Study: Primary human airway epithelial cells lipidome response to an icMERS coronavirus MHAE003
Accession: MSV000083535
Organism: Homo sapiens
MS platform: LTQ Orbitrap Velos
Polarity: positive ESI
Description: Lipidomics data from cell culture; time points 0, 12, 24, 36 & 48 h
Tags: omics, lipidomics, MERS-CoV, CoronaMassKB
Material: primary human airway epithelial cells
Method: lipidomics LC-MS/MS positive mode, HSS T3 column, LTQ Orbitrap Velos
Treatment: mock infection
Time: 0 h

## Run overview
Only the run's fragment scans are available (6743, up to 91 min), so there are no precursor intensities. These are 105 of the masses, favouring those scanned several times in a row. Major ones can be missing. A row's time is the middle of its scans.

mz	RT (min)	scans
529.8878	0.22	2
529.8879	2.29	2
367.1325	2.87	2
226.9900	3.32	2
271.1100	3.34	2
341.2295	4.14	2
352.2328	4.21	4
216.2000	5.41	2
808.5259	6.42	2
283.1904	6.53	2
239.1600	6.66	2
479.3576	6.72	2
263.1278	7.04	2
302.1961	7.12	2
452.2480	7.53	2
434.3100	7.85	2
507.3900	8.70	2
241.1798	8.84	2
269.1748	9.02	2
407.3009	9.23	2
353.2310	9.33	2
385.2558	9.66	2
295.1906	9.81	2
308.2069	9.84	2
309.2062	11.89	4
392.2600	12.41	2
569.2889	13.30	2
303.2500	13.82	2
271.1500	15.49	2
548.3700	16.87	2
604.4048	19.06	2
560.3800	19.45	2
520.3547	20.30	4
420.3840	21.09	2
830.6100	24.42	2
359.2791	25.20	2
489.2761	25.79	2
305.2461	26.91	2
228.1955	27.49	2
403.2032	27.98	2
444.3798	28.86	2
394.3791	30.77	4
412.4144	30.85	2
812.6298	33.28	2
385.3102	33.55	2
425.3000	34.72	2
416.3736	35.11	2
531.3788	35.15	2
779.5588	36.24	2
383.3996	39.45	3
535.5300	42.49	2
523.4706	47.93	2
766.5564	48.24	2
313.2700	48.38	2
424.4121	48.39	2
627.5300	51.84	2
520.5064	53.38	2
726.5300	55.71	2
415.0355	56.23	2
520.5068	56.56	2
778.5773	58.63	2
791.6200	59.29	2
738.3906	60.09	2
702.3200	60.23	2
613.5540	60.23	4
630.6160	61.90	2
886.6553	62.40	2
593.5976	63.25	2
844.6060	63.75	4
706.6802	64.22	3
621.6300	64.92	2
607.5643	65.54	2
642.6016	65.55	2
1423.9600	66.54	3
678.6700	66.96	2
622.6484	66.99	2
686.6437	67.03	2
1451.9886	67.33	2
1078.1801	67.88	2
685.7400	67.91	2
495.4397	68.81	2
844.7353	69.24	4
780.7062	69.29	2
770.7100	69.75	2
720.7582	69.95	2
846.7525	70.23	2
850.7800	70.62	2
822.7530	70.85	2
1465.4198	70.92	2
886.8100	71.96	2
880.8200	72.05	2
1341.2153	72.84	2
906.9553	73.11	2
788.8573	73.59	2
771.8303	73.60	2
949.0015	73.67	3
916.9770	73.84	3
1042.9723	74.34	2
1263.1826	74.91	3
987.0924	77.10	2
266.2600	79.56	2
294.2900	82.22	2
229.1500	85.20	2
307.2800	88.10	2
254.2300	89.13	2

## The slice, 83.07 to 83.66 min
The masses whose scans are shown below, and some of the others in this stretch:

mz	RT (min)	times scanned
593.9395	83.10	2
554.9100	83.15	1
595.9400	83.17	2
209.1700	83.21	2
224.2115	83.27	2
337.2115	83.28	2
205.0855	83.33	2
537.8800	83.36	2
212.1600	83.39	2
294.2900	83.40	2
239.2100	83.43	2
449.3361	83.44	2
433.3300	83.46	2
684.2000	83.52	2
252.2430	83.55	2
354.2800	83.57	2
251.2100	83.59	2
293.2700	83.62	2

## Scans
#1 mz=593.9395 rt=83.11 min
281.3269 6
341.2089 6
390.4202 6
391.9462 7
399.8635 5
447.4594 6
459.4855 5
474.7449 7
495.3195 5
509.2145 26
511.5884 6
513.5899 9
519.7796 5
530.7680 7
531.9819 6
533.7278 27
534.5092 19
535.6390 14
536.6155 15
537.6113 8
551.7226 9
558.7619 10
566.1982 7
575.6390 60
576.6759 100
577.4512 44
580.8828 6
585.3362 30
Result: Reads as inorganic or metal-containing ion. Confidence 0.65.

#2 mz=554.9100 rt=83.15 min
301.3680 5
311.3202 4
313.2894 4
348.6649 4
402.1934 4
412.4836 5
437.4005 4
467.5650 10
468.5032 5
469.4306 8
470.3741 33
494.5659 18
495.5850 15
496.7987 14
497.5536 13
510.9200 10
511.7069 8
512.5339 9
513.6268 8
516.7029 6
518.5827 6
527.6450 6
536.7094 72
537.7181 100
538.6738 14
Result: Reads as inorganic or metal-containing ion. Confidence 0.65.

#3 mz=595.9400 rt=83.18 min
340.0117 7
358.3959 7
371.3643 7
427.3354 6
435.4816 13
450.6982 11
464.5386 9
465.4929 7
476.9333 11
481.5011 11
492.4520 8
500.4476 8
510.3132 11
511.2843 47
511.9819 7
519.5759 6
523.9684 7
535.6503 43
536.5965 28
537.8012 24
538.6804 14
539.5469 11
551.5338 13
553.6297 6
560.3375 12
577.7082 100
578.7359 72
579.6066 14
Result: Reads as inorganic or metal-containing ion. Confidence 0.65.

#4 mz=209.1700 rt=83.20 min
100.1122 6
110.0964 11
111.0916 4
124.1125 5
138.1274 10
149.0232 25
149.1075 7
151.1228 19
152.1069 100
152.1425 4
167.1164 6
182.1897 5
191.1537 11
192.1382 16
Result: Formula: undetermined. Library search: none.

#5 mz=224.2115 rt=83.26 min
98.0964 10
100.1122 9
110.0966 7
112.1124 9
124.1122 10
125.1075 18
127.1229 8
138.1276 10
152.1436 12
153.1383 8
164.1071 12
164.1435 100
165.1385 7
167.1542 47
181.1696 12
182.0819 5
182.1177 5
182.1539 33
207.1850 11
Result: Likely formula C13H25N3 ([M+H]+, ion C13H26N3+). Confidence 0.87.
Peak formulas, by exact mass:
m/z 98.0964 C6H12N+
m/z 100.1122 C6H14N+
m/z 110.0966 C7H12N+
m/z 112.1124 C7H14N+
m/z 124.1122 C8H14N+
m/z 125.1075 C7H13N2+ (C6H13N lost)
m/z 127.1229 C7H15N2+ (C6H11N lost)
m/z 138.1276 C9H16N+ (C4H10N2 lost)
m/z 152.1436 C10H18N+ (C3H8N2 lost)
m/z 153.1383 C9H17N2+ (C4H9N lost)
m/z 164.1435 C11H18N+ (C2H8N2 lost)
m/z 165.1385 C10H17N2+ (C3H9N lost)
m/z 167.1542 C10H19N2+ (C3H7N lost)
m/z 181.1696 C11H21N2+ (C2H5N lost)
m/z 207.1850 C13H23N2+ (NH3 lost)
Structure candidates for C13H25N3 [M+H]+, most likely first:
0.11 CC(C)C1N2CC3(C)CN1CC(C)(C2)C3N
0.89 something else

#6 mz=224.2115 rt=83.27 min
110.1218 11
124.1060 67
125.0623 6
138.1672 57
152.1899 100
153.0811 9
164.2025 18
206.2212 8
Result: Composition C13H26N3+; not identified further. This scan alone may not settle the call. Some main peaks are unassigned, so the spectrum may be mixed.

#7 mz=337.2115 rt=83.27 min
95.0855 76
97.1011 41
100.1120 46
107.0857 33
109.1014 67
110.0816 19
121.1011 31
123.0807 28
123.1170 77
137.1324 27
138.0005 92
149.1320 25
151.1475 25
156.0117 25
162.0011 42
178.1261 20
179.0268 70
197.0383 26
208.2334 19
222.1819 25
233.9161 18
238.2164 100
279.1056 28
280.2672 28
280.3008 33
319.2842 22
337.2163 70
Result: Fragments with one fitting formula: 151.1475 C11H19+, 149.1320 C11H17+, 137.1324 C10H17+, 123.1170 C9H15+, 123.0807 C8H11O+, 121.1011 C9H13+, 109.1014 C8H13+, 107.0857 C8H11+, 100.1120 C6H14N+, 97.1011 C7H13+, 95.0855 C7H11+. Formula: undetermined. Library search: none.

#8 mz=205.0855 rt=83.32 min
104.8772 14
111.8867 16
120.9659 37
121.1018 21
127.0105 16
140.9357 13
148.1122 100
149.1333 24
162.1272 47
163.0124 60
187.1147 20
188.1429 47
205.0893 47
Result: Fragments with one fitting formula: 121.1018 C9H13+. Formula: undetermined. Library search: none.

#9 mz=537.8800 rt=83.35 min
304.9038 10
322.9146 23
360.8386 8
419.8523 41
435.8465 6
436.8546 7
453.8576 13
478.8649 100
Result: Reads as inorganic or metal-containing ion. Confidence 0.80.

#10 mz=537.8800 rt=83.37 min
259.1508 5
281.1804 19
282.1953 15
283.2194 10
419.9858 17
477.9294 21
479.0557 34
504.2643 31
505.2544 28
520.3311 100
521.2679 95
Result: Reads as inorganic or metal-containing ion. This scan alone may not settle the call. Confidence 0.78.

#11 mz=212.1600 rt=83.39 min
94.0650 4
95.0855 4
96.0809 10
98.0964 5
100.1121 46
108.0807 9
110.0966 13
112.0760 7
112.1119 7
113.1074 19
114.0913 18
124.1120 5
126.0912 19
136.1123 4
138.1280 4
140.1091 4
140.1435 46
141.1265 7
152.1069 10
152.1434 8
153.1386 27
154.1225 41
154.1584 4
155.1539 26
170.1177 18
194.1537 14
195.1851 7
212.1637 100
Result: Formula: undetermined. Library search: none.

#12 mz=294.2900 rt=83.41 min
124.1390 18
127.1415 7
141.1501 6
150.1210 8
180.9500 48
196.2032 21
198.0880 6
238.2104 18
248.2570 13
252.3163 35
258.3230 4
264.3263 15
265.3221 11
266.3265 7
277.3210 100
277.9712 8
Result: Composition C18H36N3+; not identified further. This scan alone may not settle the call. Some main peaks are unassigned, so the spectrum may be mixed.

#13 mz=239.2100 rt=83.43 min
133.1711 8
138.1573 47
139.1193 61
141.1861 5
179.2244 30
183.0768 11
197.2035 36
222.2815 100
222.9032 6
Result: Composition C14H27N2O+; not identified further. This scan alone may not settle the call. Some main peaks are unassigned, so the spectrum may be mixed.

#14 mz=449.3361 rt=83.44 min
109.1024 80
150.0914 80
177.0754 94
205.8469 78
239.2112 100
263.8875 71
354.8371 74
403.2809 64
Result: Ion formula probably C26H45N2O4+.

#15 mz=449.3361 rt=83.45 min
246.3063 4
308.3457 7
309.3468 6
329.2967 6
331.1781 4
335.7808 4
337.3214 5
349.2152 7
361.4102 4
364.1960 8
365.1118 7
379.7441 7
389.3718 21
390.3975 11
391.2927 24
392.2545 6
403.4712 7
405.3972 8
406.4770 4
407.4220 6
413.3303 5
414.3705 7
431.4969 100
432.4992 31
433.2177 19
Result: Ion formula probably C26H45N2O4+. This scan alone may not settle the call.

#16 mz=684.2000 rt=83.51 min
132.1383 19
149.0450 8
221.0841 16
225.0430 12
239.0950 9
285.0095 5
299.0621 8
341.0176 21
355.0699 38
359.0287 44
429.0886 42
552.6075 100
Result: Reads as siloxane background ion. Confidence 0.95.

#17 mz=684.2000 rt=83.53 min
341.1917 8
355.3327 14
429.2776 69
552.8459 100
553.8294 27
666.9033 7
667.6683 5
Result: Reads as siloxane background ion. This scan alone may not settle the call. Confidence 0.93.

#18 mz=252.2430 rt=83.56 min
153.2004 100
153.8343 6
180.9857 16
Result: Composition C15H30N3+; not identified further. This scan alone may not settle the call. Some main peaks are unassigned, so the spectrum may be mixed.

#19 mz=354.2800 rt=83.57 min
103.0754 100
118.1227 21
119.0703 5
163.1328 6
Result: Fragments with one fitting formula: 163.1328 C8H19O3+, 119.0703 C5H11O3+, 118.1227 C6H16NO+. Formula: undetermined. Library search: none.

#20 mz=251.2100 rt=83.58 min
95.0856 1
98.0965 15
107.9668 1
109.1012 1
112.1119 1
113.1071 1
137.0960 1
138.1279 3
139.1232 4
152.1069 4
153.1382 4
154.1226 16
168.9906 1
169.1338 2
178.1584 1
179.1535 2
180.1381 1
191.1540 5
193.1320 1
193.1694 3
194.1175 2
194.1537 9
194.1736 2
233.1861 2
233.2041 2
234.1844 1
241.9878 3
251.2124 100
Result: Candidate ion formulas, none certain: C15H27N2O+, score 0.63. Top candidate: [M+H]+ of C15H26N2O. If C15H27N2O+: fragment formulas: 234.1844 C15H24NO+, 194.1537 C12H20NO+, 193.1694 C12H21N2+, 191.1540 C12H19N2+, 180.1381 C11H18NO+, 179.1535 C11H19N2+, 178.1584 C12H20N+, 169.1338 C9H17N2O+, 154.1226 C9H16NO+, 153.1382 C9H17N2+, 152.1069 C9H14NO+, 139.1232 C8H15N2+, 138.1279 C9H16N+, 137.0960 C9H13O+, 113.1071 C6H13N2+, 112.1119 C7H14N+, 109.1012 C8H13+, 98.0965 C6H12N+, 95.0856 C7H11+. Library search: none.

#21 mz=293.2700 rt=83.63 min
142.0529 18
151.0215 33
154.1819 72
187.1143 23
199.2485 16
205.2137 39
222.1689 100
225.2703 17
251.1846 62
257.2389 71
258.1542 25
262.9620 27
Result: Composition C17H33N4+; not identified further. This scan alone may not settle the call. Some main peaks are unassigned, so the spectrum may be mixed.

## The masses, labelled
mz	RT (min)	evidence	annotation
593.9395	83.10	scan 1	probably an inorganic or metal-containing ion
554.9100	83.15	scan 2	probably an inorganic or metal-containing ion
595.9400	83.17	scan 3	probably an inorganic or metal-containing ion
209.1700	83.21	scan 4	no label
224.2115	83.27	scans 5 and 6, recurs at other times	probably C13H25N3 [M+H]+ (perhaps background, or a peak's tail)
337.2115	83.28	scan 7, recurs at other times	no label (perhaps background, or a peak's tail)
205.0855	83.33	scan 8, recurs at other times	no label (perhaps background, or a peak's tail)
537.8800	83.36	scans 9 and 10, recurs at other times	probably an inorganic or metal-containing ion (perhaps background, or a peak's tail)
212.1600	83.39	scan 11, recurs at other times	no label (perhaps background, or a peak's tail)
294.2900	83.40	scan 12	probably C18H36N3+ (the spectrum may be mixed)
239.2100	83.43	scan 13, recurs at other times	probably C14H27N2O+ (the spectrum may be mixed) (perhaps background, or a peak's tail)
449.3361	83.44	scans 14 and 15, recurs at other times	tentatively C26H45N2O4+ (perhaps background, or a peak's tail)
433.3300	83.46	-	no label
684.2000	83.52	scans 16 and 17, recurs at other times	probably a siloxane background ion (perhaps background, or a peak's tail)
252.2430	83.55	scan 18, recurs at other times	probably C15H30N3+ (the spectrum may be mixed) (perhaps background, or a peak's tail)
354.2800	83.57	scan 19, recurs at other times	no label (perhaps background, or a peak's tail)
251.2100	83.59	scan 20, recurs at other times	no label (perhaps background, or a peak's tail)
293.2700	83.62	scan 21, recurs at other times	probably C17H33N4+ (the spectrum may be mixed) (perhaps background, or a peak's tail)